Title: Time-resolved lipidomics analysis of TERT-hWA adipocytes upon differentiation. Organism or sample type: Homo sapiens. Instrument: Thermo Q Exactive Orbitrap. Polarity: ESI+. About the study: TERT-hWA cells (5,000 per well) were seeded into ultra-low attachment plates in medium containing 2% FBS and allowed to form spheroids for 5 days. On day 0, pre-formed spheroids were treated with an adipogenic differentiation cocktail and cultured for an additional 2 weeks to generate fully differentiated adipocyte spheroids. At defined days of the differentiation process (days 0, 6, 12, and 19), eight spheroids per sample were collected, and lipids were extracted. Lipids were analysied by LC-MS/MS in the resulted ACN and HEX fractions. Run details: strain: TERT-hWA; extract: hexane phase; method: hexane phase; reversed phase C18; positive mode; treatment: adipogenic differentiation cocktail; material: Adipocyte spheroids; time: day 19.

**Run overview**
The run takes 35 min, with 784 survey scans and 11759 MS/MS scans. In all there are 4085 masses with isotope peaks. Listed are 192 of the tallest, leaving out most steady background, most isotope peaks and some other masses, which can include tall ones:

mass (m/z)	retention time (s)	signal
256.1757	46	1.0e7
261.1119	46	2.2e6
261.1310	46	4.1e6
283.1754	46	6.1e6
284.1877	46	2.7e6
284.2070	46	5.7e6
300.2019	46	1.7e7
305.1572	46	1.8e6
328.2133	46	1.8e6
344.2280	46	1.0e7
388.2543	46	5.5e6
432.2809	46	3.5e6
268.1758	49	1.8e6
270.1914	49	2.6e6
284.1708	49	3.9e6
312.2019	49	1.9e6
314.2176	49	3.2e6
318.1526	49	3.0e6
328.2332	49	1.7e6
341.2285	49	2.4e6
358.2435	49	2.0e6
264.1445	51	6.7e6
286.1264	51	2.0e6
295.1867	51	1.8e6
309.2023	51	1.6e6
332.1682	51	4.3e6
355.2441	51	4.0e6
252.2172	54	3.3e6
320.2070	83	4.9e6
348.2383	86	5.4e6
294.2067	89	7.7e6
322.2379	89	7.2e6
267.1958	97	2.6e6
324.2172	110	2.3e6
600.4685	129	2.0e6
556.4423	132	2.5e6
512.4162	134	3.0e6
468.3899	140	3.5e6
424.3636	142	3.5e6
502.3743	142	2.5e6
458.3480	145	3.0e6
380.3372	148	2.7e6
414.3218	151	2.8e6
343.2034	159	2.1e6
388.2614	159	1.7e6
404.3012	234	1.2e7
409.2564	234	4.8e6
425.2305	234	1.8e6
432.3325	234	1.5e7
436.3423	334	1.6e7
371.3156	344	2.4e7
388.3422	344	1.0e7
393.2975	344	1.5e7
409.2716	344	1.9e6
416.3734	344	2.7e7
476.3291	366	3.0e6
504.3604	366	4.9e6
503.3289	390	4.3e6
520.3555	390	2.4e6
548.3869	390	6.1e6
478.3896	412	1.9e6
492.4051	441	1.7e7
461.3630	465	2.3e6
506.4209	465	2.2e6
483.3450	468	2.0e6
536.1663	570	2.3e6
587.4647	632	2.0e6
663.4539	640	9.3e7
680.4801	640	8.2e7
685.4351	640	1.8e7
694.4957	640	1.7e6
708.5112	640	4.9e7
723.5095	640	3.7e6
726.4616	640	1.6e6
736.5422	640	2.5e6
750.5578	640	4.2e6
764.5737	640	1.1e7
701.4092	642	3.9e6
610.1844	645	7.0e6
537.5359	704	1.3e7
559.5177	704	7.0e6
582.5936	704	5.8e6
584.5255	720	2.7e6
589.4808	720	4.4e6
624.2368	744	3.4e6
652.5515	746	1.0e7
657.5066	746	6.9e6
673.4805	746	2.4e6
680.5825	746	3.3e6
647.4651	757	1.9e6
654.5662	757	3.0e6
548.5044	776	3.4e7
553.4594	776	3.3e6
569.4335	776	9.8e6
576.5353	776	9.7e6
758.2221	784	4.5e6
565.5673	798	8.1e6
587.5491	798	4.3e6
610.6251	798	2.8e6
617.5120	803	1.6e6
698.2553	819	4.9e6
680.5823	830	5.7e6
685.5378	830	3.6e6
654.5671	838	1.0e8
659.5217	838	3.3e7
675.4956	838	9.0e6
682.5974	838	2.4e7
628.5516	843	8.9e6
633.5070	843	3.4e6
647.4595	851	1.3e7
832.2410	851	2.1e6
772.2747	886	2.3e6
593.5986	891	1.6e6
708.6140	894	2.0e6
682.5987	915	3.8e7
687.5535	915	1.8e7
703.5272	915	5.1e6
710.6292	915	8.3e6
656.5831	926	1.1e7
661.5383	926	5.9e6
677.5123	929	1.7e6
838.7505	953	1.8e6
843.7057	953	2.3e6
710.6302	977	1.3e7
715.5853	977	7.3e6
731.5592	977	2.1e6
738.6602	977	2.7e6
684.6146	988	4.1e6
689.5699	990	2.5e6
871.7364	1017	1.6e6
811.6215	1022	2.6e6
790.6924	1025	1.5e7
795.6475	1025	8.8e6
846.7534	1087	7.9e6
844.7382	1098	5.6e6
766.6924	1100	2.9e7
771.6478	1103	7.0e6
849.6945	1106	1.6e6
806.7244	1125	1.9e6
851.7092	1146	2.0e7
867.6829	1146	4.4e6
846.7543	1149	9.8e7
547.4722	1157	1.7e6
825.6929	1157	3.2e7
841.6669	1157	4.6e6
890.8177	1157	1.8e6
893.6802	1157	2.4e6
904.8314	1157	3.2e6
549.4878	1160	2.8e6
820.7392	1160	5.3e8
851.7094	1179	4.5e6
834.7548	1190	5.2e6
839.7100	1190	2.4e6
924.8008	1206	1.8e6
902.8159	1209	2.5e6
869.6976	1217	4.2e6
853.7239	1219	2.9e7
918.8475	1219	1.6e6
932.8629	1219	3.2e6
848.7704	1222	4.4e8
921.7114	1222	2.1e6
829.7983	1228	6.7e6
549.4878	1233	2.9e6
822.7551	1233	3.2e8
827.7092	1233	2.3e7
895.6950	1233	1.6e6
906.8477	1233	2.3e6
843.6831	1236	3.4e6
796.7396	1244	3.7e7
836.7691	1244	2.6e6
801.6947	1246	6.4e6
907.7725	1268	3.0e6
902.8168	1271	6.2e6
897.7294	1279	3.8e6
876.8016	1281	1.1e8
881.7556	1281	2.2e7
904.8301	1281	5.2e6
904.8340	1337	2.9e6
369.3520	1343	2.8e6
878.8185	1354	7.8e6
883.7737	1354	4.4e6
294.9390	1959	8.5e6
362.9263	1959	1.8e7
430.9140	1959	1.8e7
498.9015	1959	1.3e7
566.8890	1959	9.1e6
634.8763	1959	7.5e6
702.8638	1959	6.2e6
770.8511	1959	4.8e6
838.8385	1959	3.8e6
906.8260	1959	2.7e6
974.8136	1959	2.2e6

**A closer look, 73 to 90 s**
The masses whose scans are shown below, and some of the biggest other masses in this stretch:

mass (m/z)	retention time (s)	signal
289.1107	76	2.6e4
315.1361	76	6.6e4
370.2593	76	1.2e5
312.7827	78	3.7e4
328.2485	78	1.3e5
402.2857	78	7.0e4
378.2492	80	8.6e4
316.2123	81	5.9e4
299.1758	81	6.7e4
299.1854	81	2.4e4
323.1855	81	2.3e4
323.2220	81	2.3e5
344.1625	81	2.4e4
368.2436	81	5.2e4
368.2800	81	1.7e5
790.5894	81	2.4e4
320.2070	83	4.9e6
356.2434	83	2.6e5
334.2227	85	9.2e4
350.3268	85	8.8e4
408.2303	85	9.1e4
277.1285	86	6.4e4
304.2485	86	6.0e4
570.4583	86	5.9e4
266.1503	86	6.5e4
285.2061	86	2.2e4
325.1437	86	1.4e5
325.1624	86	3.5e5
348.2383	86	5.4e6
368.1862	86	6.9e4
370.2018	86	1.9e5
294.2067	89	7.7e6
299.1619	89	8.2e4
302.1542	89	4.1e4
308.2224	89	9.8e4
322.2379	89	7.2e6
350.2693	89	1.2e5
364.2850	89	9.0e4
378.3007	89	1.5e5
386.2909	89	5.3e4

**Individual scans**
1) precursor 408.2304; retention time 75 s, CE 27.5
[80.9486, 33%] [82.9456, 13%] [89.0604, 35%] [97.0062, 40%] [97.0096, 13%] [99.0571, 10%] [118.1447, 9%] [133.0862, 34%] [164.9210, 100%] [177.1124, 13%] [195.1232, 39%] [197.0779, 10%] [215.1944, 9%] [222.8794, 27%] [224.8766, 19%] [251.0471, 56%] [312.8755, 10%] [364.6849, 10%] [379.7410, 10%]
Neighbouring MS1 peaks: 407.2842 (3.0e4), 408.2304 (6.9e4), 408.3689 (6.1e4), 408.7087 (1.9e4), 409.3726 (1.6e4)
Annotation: By mass alone: 133.0862 C6H13O3+, 89.0604 C4H9O2+. Commonly read as 133.0862 (polyethylene glycol unit), 89.0604 (polyethylene glycol unit), though other structures fit. No confident formula. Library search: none. The spectrum may be mixed.

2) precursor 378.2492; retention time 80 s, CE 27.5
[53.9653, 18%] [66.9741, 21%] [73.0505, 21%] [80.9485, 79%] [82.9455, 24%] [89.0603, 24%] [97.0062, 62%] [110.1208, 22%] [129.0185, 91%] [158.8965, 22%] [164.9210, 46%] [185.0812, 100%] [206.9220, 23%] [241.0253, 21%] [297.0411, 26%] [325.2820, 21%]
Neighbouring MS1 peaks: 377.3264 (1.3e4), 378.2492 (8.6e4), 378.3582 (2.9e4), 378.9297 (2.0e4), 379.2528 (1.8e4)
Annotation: Likely Tributyl citrate, CCCCOC(=O)CC(O)(CC(=O)OCCCC)C(=O)OCCCC or a close isomer (C18H32O7, [M+NH4]+). Much of the strong signal is not assigned to this ion.

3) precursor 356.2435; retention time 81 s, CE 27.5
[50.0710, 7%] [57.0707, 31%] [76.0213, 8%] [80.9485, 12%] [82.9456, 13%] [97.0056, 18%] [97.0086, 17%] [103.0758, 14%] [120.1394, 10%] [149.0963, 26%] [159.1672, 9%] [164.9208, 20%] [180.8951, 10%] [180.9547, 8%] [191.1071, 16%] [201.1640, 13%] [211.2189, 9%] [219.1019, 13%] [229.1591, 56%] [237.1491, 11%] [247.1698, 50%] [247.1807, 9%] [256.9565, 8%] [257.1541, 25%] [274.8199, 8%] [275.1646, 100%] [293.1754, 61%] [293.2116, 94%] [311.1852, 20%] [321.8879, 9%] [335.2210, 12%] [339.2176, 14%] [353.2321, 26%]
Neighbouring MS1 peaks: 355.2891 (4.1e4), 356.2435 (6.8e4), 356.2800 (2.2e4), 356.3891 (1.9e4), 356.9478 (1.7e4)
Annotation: Ion C19H34NO5+, likely [M+NH4]+ of C19H30O5; structure open. The spectrum may be mixed.
Annotated peaks: 57.0707 = C4H9+; 103.0758 = C5H11O2+; 149.0963 = C10H13O+; 191.1071 = C12H15O2+; 229.1591 = C16H21O+; 237.1491 = C14H21O3+; 247.1698 = C16H23O2+; 257.1541 = C17H21O2+; 275.1646 = C17H23O3+; 293.1754 = C17H25O4+; 293.2116 = C18H29O3+ (CH5NO2 lost); 339.2176 = C19H31O5+ (NH3 lost)

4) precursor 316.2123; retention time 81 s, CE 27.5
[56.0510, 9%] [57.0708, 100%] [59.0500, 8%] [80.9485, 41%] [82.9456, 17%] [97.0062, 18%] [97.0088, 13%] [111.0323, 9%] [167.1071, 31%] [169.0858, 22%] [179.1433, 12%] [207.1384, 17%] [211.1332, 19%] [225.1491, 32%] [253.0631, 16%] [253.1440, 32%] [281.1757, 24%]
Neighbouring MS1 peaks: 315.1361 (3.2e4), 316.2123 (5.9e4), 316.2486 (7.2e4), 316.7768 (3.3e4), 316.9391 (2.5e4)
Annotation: Ion C16H30NO5+, likely [M+NH4]+ of C16H26O5; structure open. The spectrum may be mixed.
Annotated peaks: 57.0708 = C4H9+; 59.0500 = C3H7O+; 167.1071 = C10H15O2+; 169.0858 = C9H13O3+; 179.1433 = C12H19O+; 207.1384 = C13H19O2+; 211.1332 = C12H19O3+; 225.1491 = C13H21O3+ (C3H9NO2 lost); 253.1440 = C14H21O4+; 281.1757 = C16H25O4+ (H2O + NH3 lost)

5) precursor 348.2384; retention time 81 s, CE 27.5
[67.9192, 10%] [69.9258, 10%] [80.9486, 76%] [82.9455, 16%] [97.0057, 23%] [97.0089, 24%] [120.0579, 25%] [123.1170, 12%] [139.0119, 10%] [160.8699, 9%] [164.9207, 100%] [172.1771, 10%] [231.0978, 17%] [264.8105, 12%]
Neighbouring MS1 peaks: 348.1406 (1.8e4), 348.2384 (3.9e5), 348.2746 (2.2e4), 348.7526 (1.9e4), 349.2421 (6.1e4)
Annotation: Best ion formula, uncertain: C17H34NO6+. The call may need more than this one scan. Much of the strong signal is not assigned to this ion.

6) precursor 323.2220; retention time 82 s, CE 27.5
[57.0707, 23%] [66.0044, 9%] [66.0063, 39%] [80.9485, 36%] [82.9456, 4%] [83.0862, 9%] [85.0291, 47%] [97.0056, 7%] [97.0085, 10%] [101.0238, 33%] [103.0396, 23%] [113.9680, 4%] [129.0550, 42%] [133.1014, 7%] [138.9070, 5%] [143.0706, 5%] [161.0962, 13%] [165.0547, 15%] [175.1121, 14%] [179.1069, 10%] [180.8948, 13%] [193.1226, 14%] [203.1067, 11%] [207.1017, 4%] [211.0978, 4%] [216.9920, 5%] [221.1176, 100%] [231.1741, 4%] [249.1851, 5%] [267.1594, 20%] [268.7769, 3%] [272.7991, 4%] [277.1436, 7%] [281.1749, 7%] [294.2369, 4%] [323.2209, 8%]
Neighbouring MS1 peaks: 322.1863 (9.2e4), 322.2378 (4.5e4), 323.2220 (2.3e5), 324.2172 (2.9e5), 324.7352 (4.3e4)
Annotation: Ion C19H31O4+, likely [M+H]+ of C19H30O4; structure open.
Annotated peaks: 57.0707 = C4H9+; 83.0862 = C6H11+; 85.0291 = C4H5O2+; 101.0238 = C4H5O3+; 103.0396 = C4H7O3+; 129.0550 = C6H9O3+; 133.1014 = C10H13+; 143.0706 = C7H11O3+; 161.0962 = C11H13O+; 165.0547 = C9H9O3+; 175.1121 = C12H15O+; 179.1069 = C11H15O2+; 193.1226 = C12H17O2+; 211.0978 = C11H15O4+; 221.1176 = C13H17O3+; 249.1851 = C16H25O2+ (C3H6O2 lost); 267.1594 = C15H23O4+ (C4H8 lost); 281.1749 = C16H25O4+ (C3H6 lost); 323.2209 = C19H31O4+ precursor

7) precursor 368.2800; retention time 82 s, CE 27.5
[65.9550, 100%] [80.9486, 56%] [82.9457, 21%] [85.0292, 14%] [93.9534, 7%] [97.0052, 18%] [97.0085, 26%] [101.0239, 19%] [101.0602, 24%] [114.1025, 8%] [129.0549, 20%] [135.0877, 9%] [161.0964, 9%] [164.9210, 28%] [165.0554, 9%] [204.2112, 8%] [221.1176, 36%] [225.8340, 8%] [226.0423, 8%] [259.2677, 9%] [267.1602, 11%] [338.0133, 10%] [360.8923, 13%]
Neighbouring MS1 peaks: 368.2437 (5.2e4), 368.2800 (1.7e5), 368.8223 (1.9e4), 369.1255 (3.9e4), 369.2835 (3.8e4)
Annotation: Best ion formula, uncertain: C21H38NO4+. This ion alone may not settle the call. Much of the strong signal is not assigned to this ion.

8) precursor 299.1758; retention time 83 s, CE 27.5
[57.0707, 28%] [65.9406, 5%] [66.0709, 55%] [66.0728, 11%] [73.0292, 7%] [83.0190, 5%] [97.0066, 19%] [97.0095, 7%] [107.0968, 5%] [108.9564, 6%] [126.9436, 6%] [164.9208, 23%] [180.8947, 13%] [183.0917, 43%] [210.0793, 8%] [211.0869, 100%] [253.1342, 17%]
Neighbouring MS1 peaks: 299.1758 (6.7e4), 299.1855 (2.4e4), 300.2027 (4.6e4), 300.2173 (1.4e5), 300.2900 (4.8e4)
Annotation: Best ion formula, uncertain: C18H23N2O2+. The spectrum may be mixed.
Annotated peaks: 57.0707 = C4H9+; 73.0292 = C3H5O2+; 183.0917 = C12H11N2+; 211.0869 = C13H11N2O+ (C5H12O lost); 253.1342 = C16H17N2O+ (C2H6O lost)

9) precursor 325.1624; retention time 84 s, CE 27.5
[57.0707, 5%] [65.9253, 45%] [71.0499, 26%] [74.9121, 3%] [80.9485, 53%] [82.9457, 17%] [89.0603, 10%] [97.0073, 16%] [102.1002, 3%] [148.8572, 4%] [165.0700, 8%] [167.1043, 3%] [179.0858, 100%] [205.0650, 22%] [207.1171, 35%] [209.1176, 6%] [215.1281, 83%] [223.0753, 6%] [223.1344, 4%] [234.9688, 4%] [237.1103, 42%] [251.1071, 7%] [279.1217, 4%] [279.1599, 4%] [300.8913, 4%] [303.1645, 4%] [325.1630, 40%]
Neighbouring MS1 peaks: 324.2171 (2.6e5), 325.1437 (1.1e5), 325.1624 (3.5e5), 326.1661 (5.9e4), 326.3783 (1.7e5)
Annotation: Likely Tributyrin (C4:0), CCCC(=O)OCC(COC(=O)CCC)OC(=O)CCC (C15H26O6, [M+Na]+). Much of the strong signal is not assigned to this ion.

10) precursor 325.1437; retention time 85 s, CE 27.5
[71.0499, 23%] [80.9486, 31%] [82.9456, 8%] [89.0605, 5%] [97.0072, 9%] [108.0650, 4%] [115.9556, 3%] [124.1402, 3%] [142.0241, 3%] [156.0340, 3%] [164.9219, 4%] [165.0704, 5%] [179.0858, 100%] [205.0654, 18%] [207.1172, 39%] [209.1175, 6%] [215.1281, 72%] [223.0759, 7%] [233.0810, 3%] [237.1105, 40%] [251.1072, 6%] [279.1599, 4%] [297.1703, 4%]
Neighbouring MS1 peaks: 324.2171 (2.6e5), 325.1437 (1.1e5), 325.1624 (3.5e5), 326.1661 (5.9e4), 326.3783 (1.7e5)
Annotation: Ion C20H21O4+, likely [M+H]+ of C20H20O4; structure open. The spectrum may be mixed.
Annotated peaks: 71.0499 = C4H7O+; 165.0704 = C13H9+; 179.0858 = C14H11+; 205.0654 = C15H9O+; 207.1172 = C16H15+; 209.1175 = C12H17O3+; 223.0759 = C15H11O2+; 251.1072 = C17H15O2+ (C3H6O2 lost)

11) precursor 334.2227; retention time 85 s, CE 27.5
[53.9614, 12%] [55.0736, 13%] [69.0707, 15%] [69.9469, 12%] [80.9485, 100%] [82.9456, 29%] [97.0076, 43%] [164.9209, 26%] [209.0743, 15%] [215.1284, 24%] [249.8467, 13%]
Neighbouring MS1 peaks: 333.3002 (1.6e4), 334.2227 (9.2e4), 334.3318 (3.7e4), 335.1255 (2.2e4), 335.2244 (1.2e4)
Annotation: The ion is C16H32NO6+. This ion alone may not settle the call. Much of the strong signal is not assigned to this ion.

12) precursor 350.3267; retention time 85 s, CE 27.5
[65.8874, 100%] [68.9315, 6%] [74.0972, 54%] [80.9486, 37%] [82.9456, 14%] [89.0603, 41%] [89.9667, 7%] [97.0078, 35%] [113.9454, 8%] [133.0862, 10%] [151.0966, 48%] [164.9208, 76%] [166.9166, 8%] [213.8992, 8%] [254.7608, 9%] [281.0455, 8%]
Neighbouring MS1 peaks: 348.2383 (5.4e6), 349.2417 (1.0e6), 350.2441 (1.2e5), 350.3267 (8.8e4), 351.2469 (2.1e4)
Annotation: Best ion formula, uncertain: C19H44NO4+. This scan alone may not settle the call. Much of the strong signal is not assigned to this ion. The spectrum may be mixed.

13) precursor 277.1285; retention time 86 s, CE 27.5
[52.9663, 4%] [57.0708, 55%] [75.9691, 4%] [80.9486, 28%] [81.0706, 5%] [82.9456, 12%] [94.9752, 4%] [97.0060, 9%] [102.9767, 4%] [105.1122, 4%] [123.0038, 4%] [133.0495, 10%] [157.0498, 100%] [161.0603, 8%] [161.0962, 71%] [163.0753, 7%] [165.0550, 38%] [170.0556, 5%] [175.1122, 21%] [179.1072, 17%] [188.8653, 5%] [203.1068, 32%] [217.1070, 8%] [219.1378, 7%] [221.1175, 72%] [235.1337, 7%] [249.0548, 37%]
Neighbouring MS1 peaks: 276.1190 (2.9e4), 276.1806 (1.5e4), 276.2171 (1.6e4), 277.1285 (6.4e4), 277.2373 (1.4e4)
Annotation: Tentatively Triethyl citrate, CCOC(=O)CC(O)(CC(=O)OCC)C(=O)OCC (C12H20O7, [M+H]+). This scan alone may not settle the call. The spectrum may be mixed.
Structure candidates for C12H20O7 [M+H]+, most likely first: Triethyl citrate, CCOC(=O)CC(O)(CC(=O)OCC)C(=O)OCC 52%; none of these 48%
Annotated peaks: 57.0708 = C4H9+; 81.0706 = C6H9+; 133.0495 = C5H9O4+; 157.0498 = C7H9O4+; 161.0603 = C10H9O2+; 161.0962 = C11H13O+; 163.0753 = C10H11O2+; 165.0550 = C9H9O3+; 179.1072 = C11H15O2+; 217.1070 = C10H17O5+ (C2H4O2 lost)

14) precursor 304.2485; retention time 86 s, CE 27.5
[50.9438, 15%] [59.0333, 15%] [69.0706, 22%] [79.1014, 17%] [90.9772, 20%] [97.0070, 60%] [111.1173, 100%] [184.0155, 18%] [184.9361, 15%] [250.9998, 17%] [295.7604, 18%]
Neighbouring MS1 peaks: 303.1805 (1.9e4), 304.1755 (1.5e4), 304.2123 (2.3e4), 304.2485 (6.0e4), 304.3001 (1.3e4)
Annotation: Best ion formula, uncertain: C16H34NO4+. This scan alone may not settle the call. The spectrum may be mixed.

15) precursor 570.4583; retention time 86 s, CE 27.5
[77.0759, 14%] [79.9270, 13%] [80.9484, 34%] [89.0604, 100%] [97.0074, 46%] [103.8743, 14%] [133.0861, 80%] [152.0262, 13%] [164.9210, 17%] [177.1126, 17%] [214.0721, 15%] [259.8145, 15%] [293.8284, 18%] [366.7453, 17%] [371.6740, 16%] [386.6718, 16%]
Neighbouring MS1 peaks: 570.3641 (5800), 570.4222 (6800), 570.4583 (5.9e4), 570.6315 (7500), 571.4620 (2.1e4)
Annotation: Best ion formula, uncertain: C29H64NO9+. The call may need more than this one scan.

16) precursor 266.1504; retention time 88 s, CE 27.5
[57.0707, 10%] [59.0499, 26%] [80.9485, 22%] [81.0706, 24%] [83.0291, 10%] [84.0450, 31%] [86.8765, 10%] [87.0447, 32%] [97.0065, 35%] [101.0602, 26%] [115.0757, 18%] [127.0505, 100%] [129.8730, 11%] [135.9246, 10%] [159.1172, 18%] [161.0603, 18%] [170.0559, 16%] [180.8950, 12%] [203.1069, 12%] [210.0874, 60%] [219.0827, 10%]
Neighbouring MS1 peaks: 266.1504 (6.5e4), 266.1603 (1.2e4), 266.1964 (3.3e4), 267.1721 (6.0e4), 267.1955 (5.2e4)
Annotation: Losses from the precursor: C4H8 to 210.0874. By mass alone: 159.1172 C12H15+, 127.0505 C5H7N2O2+, 115.0757 C6H11O2+, 101.0602 C5H9O2+, 87.0447 C4H7O2+, 84.0450 C4H6NO+, 81.0706 C6H9+. Commonly read as 84.0450 (glutamate or glutamine fragment), though other structures fit. No confident formula. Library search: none. The spectrum may be mixed.

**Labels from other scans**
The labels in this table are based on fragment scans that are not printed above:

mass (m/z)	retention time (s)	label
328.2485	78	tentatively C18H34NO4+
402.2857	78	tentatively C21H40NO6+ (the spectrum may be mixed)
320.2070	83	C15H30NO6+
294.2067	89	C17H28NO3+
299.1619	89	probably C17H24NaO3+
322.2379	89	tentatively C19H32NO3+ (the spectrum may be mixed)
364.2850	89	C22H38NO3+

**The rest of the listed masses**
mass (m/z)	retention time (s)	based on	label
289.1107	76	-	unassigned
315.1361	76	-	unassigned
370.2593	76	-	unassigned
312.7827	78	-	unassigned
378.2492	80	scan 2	likely Tributyl citrate or an isomer, C18H32O7 [M+NH4]+ (the spectrum may be mixed), usually a lab contaminant
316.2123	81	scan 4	probably C16H26O5 [M+NH4]+ (the spectrum may be mixed)
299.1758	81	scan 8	tentatively C18H23N2O2+ (the spectrum may be mixed)
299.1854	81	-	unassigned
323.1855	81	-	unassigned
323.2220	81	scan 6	probably C19H30O4 [M+H]+
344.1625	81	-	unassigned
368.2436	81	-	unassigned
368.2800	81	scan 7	tentatively C21H38NO4+ (the spectrum may be mixed)
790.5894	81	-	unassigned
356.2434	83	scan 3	probably C19H30O5 [M+NH4]+ (the spectrum may be mixed)
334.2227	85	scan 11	probably C16H32NO6+ (the spectrum may be mixed)
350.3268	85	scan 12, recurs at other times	tentatively C19H44NO4+ (the spectrum may be mixed) (perhaps background, or a peak's tail)
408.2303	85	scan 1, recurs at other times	unassigned (perhaps background, or a peak's tail)
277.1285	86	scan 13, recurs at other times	tentatively Triethyl citrate, C12H20O7 [M+H]+ (the spectrum may be mixed), usually a lab contaminant (perhaps background, or a peak's tail)
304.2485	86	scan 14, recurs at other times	tentatively C16H34NO4+ (the spectrum may be mixed) (perhaps background, or a peak's tail)
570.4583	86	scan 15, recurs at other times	tentatively C29H64NO9+ (perhaps background, or a peak's tail)
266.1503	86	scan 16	unassigned
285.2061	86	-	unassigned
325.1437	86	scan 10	probably C20H20O4 [M+H]+ (the spectrum may be mixed)
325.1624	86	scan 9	likely Tributyrin (C4:0), C15H26O6 [M+Na]+ (the spectrum may be mixed)
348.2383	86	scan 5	tentatively C17H34NO6+ (the spectrum may be mixed)
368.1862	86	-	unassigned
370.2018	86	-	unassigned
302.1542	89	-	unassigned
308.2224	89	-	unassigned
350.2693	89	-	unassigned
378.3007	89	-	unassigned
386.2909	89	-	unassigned